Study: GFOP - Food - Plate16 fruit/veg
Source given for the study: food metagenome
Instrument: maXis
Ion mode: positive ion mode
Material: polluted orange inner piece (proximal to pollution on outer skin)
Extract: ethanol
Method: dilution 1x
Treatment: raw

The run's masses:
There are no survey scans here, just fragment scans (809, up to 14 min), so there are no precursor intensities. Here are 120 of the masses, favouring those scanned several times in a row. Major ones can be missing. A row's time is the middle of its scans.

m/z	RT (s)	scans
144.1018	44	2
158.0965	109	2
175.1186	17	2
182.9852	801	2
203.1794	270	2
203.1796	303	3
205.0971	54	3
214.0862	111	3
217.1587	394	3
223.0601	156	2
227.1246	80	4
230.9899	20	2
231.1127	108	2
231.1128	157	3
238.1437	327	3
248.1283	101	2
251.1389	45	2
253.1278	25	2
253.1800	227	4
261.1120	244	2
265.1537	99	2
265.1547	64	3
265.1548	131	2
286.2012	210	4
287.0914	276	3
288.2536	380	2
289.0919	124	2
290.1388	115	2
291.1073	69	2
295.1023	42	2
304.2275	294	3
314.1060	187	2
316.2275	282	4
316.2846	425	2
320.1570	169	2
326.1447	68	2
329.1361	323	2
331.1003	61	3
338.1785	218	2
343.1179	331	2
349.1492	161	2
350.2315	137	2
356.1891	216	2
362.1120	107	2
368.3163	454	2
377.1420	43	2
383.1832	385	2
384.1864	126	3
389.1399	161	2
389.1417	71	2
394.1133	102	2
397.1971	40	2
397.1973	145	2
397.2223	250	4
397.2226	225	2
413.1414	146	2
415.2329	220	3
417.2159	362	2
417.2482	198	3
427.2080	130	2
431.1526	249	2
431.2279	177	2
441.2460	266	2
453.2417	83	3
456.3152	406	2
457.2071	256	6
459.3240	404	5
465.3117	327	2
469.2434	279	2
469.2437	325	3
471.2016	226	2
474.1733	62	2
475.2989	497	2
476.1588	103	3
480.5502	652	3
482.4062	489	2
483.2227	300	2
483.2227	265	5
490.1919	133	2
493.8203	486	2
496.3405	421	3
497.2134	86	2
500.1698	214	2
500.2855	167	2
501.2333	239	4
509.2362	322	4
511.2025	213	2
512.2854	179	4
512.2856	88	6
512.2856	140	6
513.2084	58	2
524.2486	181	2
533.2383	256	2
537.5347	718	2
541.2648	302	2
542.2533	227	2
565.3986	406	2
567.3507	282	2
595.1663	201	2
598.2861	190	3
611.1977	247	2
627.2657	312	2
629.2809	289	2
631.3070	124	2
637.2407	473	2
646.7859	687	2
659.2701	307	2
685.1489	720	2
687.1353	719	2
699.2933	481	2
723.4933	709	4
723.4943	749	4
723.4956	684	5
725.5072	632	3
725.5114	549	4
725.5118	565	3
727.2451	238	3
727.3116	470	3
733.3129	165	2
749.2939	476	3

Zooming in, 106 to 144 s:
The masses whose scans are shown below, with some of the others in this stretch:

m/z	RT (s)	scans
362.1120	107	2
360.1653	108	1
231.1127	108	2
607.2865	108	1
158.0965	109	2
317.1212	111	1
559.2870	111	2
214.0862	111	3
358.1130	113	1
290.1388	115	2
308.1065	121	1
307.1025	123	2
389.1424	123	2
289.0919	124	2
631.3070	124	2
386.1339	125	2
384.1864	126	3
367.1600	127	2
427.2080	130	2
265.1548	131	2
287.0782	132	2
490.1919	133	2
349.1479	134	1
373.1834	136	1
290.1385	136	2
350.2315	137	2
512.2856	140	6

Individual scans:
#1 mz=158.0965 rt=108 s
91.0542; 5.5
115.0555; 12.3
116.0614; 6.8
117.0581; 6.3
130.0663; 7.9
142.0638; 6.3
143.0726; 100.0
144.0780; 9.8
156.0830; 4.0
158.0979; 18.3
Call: The ion is C11H12N+. May be an in-source fragment.
Annotated peaks:
  91.0542: C7H7+ (C4H5N lost)
  143.0726: C10H9N+•
  158.0979: C11H12N+ precursor

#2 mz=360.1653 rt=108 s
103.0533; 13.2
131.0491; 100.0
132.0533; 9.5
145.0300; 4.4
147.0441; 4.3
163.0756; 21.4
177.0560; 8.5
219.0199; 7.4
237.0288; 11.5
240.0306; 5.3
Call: Likely coniferin, COc1cc(C=CCO)ccc1OC1OC(CO)C(O)C(O)C1O or a close isomer (C16H22O8, [M+NH4]+).
Candidates for C16H22O8 [M+NH4]+, with the chance of each:
  coniferin, COc1cc(C=CCO)ccc1OC1OC(CO)C(O)C(O)C1O: 0.38
  COc1cc(C=CCOC2OC(CO)C(O)C(O)C2O)ccc1O: 0.08
  none of these: 0.54
Annotated peaks:
  103.0533: C8H7+
  131.0491: C9H7O+
  147.0441: C9H7O2+
  163.0756: C10H11O2+

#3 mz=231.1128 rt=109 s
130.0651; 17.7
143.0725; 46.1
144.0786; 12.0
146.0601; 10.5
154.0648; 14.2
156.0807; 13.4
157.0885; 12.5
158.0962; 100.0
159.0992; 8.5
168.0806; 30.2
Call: Neutral formula C13H14N2O2 ([M+H]+); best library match Tetrahydroharman-3-carboxylic acid, SMILES CC1NC(C(=O)O)Cc2c1[nH]c1ccccc21.
Annotated peaks:
  130.0651: C9H8N+ indolylmethyl (quinolinium)
  143.0725: C10H9N+•
  146.0601: C9H8NO+ (C4H7NO lost)
  154.0648: C11H8N+ (C2H7NO2 lost)
  156.0807: C11H10N+ (C2H5NO2 lost)
  157.0885: C11H11N+•
  158.0962: C11H12N+ (C2H3NO2 lost)
  168.0806: C12H10N+ (CH5NO2 lost)

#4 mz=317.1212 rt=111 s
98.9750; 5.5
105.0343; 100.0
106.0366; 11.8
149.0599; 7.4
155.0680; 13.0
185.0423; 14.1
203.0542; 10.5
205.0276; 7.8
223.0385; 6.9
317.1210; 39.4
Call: Ion C12H22NaO8+, likely [M+Na]+ of C12H22O8; structure open. A better scan would help confirm this.
Annotated peaks:
  105.0343: C7H5O+
  149.0599: C9H9O2+
  155.0680: C6H12NaO3+
  185.0423: C6H10NaO5+
  203.0542: C8H11O6+
  317.1210: C12H22NaO8+ precursor

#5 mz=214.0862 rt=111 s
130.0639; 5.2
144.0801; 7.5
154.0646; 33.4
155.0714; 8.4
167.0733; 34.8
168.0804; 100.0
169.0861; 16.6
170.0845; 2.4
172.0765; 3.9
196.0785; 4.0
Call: Elutes with scan 3, and together they fit one molecule, C13H14N2O2, as [M+H]+ there and [M+H-NH3]+ here. The ion is then C13H12NO2+.
Candidates for C13H11NO2 [M+H]+, with the chance of each:
  5-(1H-indol-3-yl)penta-2,4-dienoic acid, O=C(O)C=CC=Cc1c[nH]c2ccccc12: 0.07
  2-(3H-pyrrolo[1,2-a]indol-3-yl)acetic acid, O=C(O)CC1C=Cn2c1cc1ccccc12: 0.05
  none of these: 0.88
Annotated peaks:
  144.0801: C10H10N+ (C3H2O2 lost)
  154.0646: C11H8N+ (C2H4O2 lost)
  167.0733: C12H9N+•
  168.0804: C12H10N+ (CH2O2 lost)

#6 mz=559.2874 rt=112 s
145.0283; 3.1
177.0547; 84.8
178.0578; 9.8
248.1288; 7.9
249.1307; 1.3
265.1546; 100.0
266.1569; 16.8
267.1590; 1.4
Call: Candidate ion formulas, none certain: C27H47N2O6S2+ 0.31. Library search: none.

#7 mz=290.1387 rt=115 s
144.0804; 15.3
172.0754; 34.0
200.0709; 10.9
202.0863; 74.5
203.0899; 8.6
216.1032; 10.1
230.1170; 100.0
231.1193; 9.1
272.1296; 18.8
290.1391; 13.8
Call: Ion C16H20NO4+, likely [M+H]+ of C16H19NO4; structure open. Likely class: Quinolines and derivatives.
Annotated peaks:
  144.0804: C10H10N+
  172.0754: C11H10NO+
  200.0709: C12H10NO2+ (C4H10O2 lost)
  202.0863: C12H12NO2+ (C4H8O2 lost)
  230.1170: C14H16NO2+ (C2H4O2 lost)
  290.1391: C16H20NO4+ precursor

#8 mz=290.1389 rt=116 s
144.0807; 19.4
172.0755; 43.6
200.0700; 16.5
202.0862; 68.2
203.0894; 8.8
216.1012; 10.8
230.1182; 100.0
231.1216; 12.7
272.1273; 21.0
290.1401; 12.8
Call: Ion C16H20NO4+, likely [M+H]+ of C16H19NO4; structure open. Likely class: Quinolines and derivatives.
Annotated peaks:
  144.0807: C10H10N+
  172.0755: C11H10NO+
  200.0700: C12H10NO2+ (C4H10O2 lost)
  202.0862: C12H12NO2+ (C4H8O2 lost)
  216.1012: C13H14NO2+ (C3H6O2 lost)
  230.1182: C14H16NO2+ (C2H4O2 lost)
  272.1273: C16H18NO3+ (H2O lost)
  290.1401: C16H20NO4+ precursor

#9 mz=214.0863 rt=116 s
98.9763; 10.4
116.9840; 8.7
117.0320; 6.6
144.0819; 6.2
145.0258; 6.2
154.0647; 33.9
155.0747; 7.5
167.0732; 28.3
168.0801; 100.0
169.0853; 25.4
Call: Comes out with scan 3, and together they fit one molecule, C13H14N2O2, as [M+H]+ there and [M+H-NH3]+ here. So this ion is probably C13H12NO2+.
Annotated peaks:
  154.0647: C11H8N+ (C2H4O2 lost)
  167.0732: C12H9N+•
  168.0801: C12H10N+ (CH2O2 lost)

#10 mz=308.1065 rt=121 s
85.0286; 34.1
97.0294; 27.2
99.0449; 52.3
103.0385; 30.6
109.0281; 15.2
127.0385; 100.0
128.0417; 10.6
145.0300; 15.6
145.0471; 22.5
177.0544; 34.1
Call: Tentative composition C12H19O9+. What was isolated is the M+1 isotope of that ion.

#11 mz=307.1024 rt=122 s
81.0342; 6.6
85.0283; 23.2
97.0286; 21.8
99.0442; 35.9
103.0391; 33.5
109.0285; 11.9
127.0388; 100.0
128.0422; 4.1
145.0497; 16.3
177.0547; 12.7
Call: The ion is C12H19O9+.
Annotated peaks:
  81.0342: C5H5O+
  85.0283: C4H5O2+
  97.0286: C5H5O2+
  99.0442: C5H7O2+
  103.0391: C4H7O3+
  109.0285: C6H5O2+
  127.0388: C6H7O3+
  145.0497: C6H9O4+
  177.0547: C10H9O3+

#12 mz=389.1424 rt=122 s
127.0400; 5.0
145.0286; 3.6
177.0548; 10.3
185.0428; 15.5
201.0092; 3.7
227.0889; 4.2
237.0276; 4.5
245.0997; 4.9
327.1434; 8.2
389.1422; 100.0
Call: Ion C15H26NaO10+, likely [M+Na]+ of C15H26O10; structure open.

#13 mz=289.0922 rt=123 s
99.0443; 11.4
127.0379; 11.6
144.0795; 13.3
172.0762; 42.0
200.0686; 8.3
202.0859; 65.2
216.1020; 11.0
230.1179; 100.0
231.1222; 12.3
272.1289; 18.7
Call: The ion is C12H17O8+. Another ion of the same compound would help confirm this. Much of the strong signal is not assigned to this ion.

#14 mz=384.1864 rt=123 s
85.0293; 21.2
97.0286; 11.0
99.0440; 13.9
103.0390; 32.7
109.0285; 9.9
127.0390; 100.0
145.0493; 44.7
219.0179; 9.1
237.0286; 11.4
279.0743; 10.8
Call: Elutes with scan 12, and together they fit one molecule, C15H26O10, as [M+Na]+ there and [M+NH4]+ here. That would make the ion C15H30NO10+.
Candidates for C15H26O10 [M+NH4]+, with the chance of each:
  CC(C)OC1OC(COC(=O)CC(C)(O)CC(=O)O)C(O)C(O)C1O: 0.11
  CC(C)OC1OC(CO)C(OC(=O)CC(C)(O)CC(=O)O)C(O)C1O: 0.07
  none of these: 0.82
Annotated peaks:
  85.0293: C4H5O2+
  97.0286: C5H5O2+
  99.0440: C5H7O2+
  103.0390: C4H7O3+
  109.0285: C6H5O2+
  127.0390: C6H7O3+
  145.0493: C6H9O4+

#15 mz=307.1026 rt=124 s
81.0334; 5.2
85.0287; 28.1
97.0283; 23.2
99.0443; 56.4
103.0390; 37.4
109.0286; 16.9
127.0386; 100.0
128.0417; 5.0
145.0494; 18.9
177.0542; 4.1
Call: The ion is C12H19O9+.
Annotated peaks:
  81.0334: C5H5O+
  85.0287: C4H5O2+
  97.0283: C5H5O2+
  99.0443: C5H7O2+
  103.0390: C4H7O3+
  109.0286: C6H5O2+
  127.0386: C6H7O3+
  145.0494: C6H9O4+
  177.0542: C10H9O3+

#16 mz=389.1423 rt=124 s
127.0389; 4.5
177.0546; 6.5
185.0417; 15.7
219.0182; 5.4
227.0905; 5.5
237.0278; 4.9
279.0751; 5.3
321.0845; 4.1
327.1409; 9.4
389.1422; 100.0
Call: Ion C15H26NaO10+, likely [M+Na]+ of C15H26O10; structure open.
Annotated peaks:
  127.0389: C6H7O3+
  177.0546: C10H9O3+
  185.0417: C6H10NaO5+
  227.0905: C11H15O5+
  327.1409: C14H24NaO7+ (CH2O3 lost)
  389.1422: C15H26NaO10+ precursor

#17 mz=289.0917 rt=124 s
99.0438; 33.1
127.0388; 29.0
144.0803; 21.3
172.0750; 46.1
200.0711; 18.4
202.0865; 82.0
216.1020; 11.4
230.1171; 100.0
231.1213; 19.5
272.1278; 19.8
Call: The ion is C12H17O8+. Another ion of the same compound would help confirm this. Much of the strong signal is not assigned to this ion.

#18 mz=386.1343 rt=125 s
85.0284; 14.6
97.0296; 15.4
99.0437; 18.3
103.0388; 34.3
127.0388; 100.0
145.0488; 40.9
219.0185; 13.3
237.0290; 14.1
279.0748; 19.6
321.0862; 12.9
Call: Small ions: 127.0388 C6H7O3+, 103.0388 C4H7O3+, 99.0437 C5H7O2+, 85.0284 C4H5O2+. No confident formula. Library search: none.

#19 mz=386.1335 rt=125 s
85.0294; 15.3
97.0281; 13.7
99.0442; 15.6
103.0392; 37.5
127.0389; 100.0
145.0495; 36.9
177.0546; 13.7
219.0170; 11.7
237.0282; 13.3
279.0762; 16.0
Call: Small ions: 145.0495 C6H9O4+, 127.0389 C6H7O3+, 103.0392 C4H7O3+, 99.0442 C5H7O2+, 97.0281 C5H5O2+. No confident formula. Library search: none.

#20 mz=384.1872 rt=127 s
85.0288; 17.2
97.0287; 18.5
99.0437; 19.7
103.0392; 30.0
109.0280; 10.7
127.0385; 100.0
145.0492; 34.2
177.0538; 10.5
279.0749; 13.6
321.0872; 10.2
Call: Appears at about the same time as scan 12, and the two masses fit one molecule, C15H26O10, as [M+Na]+ there and [M+NH4]+ here. The ion is then C15H30NO10+.
Candidates for C15H26O10 [M+NH4]+, with the chance of each:
  CC(C)OC1OC(COC(=O)CC(C)(O)CC(=O)O)C(O)C(O)C1O: 0.11
  CC(C)OC1OC(CO)C(OC(=O)CC(C)(O)CC(=O)O)C(O)C1O: 0.07
  none of these: 0.82
Annotated peaks:
  85.0288: C4H5O2+
  97.0287: C5H5O2+
  99.0437: C5H7O2+
  103.0392: C4H7O3+
  109.0280: C6H5O2+
  127.0385: C6H7O3+
  145.0492: C6H9O4+
  177.0538: C10H9O3+

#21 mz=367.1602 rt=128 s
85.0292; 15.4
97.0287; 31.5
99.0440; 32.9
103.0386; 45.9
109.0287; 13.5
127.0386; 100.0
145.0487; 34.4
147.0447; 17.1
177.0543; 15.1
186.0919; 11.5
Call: Elutes with scan 12, and the two masses fit one molecule, C15H26O10, as [M+Na]+ there and [M+H]+ here. That would make the ion C15H27O10+.
Candidates for C15H26O10 [M+H]+, with the chance of each:
  CC(C)OC1OC(COC(=O)CC(C)(O)CC(=O)O)C(O)C(O)C1O: 0.11
  CC(C)OC1OC(CO)C(OC(=O)CC(C)(O)CC(=O)O)C(O)C1O: 0.03
  none of these: 0.86
Annotated peaks:
  85.0292: C4H5O2+
  97.0287: C5H5O2+
  99.0440: C5H7O2+
  103.0386: C4H7O3+
  109.0287: C6H5O2+
  127.0386: C6H7O3+
  145.0487: C6H9O4+
  147.0447: C9H7O2+
  177.0543: C10H9O3+

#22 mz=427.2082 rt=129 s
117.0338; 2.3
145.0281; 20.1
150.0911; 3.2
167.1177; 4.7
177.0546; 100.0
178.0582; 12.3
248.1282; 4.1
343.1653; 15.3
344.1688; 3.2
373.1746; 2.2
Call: Ion C20H31N2O8+, likely [M+H]+ of C20H30N2O8; structure open. Likely class: Cinnamic acids and derivatives.
Candidates for C20H30N2O8 [M+H]+, with the chance of each:
  COc1cc(C=CC(=O)NCCCCNCC(=O)C(O)C(O)C(O)CO)ccc1O (in silico): 0.21
  none of these: 0.79
Annotated peaks:
  145.0281: C9H5O2+
  167.1177: C9H15N2O+
  177.0546: C10H9O3+
  248.1282: C14H18NO3+
  343.1653: C19H23N2O4+

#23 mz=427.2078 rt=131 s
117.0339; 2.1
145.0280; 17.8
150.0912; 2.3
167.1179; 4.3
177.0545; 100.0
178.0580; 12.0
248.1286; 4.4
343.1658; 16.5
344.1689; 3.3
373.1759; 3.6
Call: Ion C20H31N2O8+, likely [M+H]+ of C20H30N2O8; structure open. Likely class: Cinnamic acids and derivatives.
Candidates for C20H30N2O8 [M+H]+, with the chance of each:
  COc1cc(C=CC(=O)NCCCCNCC(=O)C(O)C(O)C(O)CO)ccc1O (in silico): 0.21
  none of these: 0.79
Annotated peaks:
  145.0280: C9H5O2+
  167.1179: C9H15N2O+
  177.0545: C10H9O3+
  248.1286: C14H18NO3+
  343.1658: C19H23N2O4+

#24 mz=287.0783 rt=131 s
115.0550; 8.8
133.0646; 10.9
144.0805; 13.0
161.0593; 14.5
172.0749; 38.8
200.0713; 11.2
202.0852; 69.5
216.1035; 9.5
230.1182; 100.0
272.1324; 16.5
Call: Small ions: 144.0805 C10H10N+. No confident formula. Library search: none.

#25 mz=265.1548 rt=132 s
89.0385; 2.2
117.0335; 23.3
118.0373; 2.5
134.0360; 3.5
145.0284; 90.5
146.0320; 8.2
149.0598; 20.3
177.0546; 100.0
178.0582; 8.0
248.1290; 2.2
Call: [M+H]+, C14H20N2O3, COc1cc(C=CC(=O)NCCCCN)ccc1O, Feruloylputrescine [level 2]. Compound class: Phenylpropanoids and polyketides > Cinnamic acids and derivatives.
Annotated peaks:
  89.0385: C7H5+
  117.0335: C8H5O+
  145.0284: C9H5O2+
  149.0598: C9H9O2+ from *C=Cc1ccc(O)c(OC)c1
  177.0546: C10H9O3+ feruloyl acylium

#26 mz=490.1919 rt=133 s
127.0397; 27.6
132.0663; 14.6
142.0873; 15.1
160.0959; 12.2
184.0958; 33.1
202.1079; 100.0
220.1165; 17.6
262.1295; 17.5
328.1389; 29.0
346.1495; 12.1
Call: Ion C21H32NO12+, likely [M+H]+ of C21H31NO12; structure open.
Candidates for C21H31NO12 [M+H]+, with the chance of each:
  Cc1occc(=O)c1OC1OC(COC(=O)CCNC(=O)C(O)C(C)(C)CO)C(O)C(O)C1O (in silico): 0.10
  none of these: 0.90
Annotated peaks:
  127.0397: C6H7O3+
  132.0663: C5H10NO3+
  160.0959: C7H14NO3+
  184.0958: C9H14NO3+
  202.1079: C9H16NO4+
  328.1389: C15H22NO7+
  346.1495: C15H24NO8+

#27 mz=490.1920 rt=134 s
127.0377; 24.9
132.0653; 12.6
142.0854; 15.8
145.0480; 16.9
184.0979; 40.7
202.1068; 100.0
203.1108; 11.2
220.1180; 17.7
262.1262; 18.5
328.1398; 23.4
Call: Ion C21H32NO12+, likely [M+H]+ of C21H31NO12; structure open.
Candidates for C21H31NO12 [M+H]+, with the chance of each:
  Cc1occc(=O)c1OC1OC(COC(=O)CCNC(=O)C(O)C(C)(C)CO)C(O)C(O)C1O (in silico): 0.10
  none of these: 0.90
Annotated peaks:
  132.0653: C5H10NO3+
  142.0854: C7H12NO2+
  202.1068: C9H16NO4+
  220.1180: C9H18NO5+
  328.1398: C15H22NO7+

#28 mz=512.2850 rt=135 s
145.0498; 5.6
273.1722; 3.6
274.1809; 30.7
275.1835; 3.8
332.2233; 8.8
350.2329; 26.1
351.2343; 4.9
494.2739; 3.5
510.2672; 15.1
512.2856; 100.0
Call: Ion C26H42NO9+, likely [M+H]+ of C26H41NO9; structure open. A better scan would help confirm this.
Annotated peaks:
  145.0498: C6H9O4+
  273.1722: C17H23NO2+•
  274.1809: C17H24NO2+
  350.2329: C20H32NO4+
  494.2739: C26H40NO8+ (H2O lost)
  512.2856: C26H42NO9+ precursor

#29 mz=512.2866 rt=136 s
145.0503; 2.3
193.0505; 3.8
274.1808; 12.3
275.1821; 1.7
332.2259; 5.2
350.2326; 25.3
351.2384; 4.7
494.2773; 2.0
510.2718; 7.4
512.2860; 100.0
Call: Tentative composition C26H42NO9+. A better scan would help confirm this.
Annotated peaks:
  145.0503: C6H9O4+
  274.1808: C17H24NO2+
  350.2326: C20H32NO4+
  512.2860: C26H42NO9+ precursor

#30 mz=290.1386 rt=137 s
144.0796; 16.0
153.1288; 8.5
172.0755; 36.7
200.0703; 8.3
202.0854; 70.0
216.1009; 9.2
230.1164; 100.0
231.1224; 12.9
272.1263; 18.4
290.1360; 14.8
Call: Ion C16H20NO4+, likely [M+H]+ of C16H19NO4; structure open. Likely class: Quinolines and derivatives.
Annotated peaks:
  172.0755: C11H10NO+
  200.0703: C12H10NO2+ (C4H10O2 lost)
  202.0854: C12H12NO2+ (C4H8O2 lost)
  216.1009: C13H14NO2+ (C3H6O2 lost)
  230.1164: C14H16NO2+ (C2H4O2 lost)
  290.1360: C16H20NO4+ precursor

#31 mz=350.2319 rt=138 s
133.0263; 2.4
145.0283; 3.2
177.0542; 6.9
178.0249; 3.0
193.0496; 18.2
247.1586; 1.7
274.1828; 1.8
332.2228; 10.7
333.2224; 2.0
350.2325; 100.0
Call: Candidate ion formulas, none certain: C20H32NO4+ 0.94. Under C20H32NO4+: assigned product ions: 332.2228 C20H30NO3+, 193.0496 C10H9O4+, 177.0542 C10H9O3+, 145.0283 C9H5O2+. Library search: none.

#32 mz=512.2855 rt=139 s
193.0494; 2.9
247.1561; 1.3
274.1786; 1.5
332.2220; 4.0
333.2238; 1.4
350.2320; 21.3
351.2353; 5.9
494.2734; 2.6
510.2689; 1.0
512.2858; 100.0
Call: Ion C26H42NO9+, likely [M+H]+ of C26H41NO9; structure open.
Annotated peaks:
  193.0494: C10H9O4+
  332.2220: C20H30NO3+
  350.2320: C20H32NO4+
  494.2734: C26H40NO8+ (H2O lost)
  512.2858: C26H42NO9+ precursor

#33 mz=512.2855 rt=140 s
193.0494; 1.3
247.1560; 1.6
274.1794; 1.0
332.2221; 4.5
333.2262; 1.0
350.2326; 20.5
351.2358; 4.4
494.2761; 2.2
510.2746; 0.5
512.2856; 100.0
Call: Ion C26H42NO9+, likely [M+H]+ of C26H41NO9; structure open.
Annotated peaks:
  193.0494: C10H9O4+
  274.1794: C17H24NO2+
  332.2221: C20H30NO3+
  350.2326: C20H32NO4+
  494.2761: C26H40NO8+ (H2O lost)
  512.2856: C26H42NO9+ precursor

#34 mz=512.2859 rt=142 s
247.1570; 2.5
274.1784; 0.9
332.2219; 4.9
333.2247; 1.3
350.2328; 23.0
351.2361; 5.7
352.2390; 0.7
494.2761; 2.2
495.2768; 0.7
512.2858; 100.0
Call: Ion C26H42NO9+, likely [M+H]+ of C26H41NO9; structure open.
Annotated peaks:
  247.1570: C15H21NO2+•
  332.2219: C20H30NO3+
  350.2328: C20H32NO4+
  494.2761: C26H40NO8+ (H2O lost)
  512.2858: C26H42NO9+ precursor

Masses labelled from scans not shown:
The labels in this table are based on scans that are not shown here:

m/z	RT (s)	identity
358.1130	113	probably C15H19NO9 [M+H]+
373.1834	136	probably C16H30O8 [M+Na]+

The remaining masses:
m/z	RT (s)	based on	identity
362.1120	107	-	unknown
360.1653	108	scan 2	likely coniferin or an isomer, C16H22O8 [M+NH4]+
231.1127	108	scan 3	putatively Tetrahydroharman-3-carboxylic acid, C13H14N2O2 [M+H]+
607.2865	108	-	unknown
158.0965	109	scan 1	probably C11H12N+
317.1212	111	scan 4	probably C12H22O8 [M+Na]+
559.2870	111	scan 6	unknown
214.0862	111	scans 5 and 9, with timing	probably [M+H-NH3]+ of the molecule that gives 231.1127 (putatively Tetrahydroharman-3-carboxylic acid)
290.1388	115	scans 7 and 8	probably C16H19NO4 [M+H]+
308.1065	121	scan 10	perhaps an isotope peak of C12H19O9+
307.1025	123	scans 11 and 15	C12H19O9+
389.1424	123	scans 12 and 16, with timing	probably [M+Na]+ of the molecule that gives 367.1600 (C15H26O10)
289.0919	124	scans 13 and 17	probably C12H17O8+ (the spectrum may be mixed)
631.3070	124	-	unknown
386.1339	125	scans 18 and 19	unknown
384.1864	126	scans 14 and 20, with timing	probably [M+NH4]+ of the molecule that gives 367.1600 (C15H26O10)
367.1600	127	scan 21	probably C15H26O10 [M+H]+
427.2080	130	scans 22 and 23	probably C20H30N2O8 [M+H]+
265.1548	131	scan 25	putatively Feruloylputrescine, C14H20N2O3 [M+H]+
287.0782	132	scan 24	unknown
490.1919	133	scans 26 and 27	probably C21H31NO12 [M+H]+
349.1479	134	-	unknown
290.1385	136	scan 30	probably C16H19NO4 [M+H]+
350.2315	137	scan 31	unknown
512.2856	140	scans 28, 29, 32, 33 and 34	probably C26H41NO9 [M+H]+

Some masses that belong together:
- At 108 s, 2 masses probably come from one molecule, putatively Tetrahydroharman-3-carboxylic acid (C13H14N2O2): 231.1127 [M+H]+ and 214.0862 [M+H-NH3]+.
- At 127 s, 3 masses probably come from one molecule, C15H26O10: 367.1600 [M+H]+, 389.1424 [M+Na]+ and 384.1864 [M+NH4]+.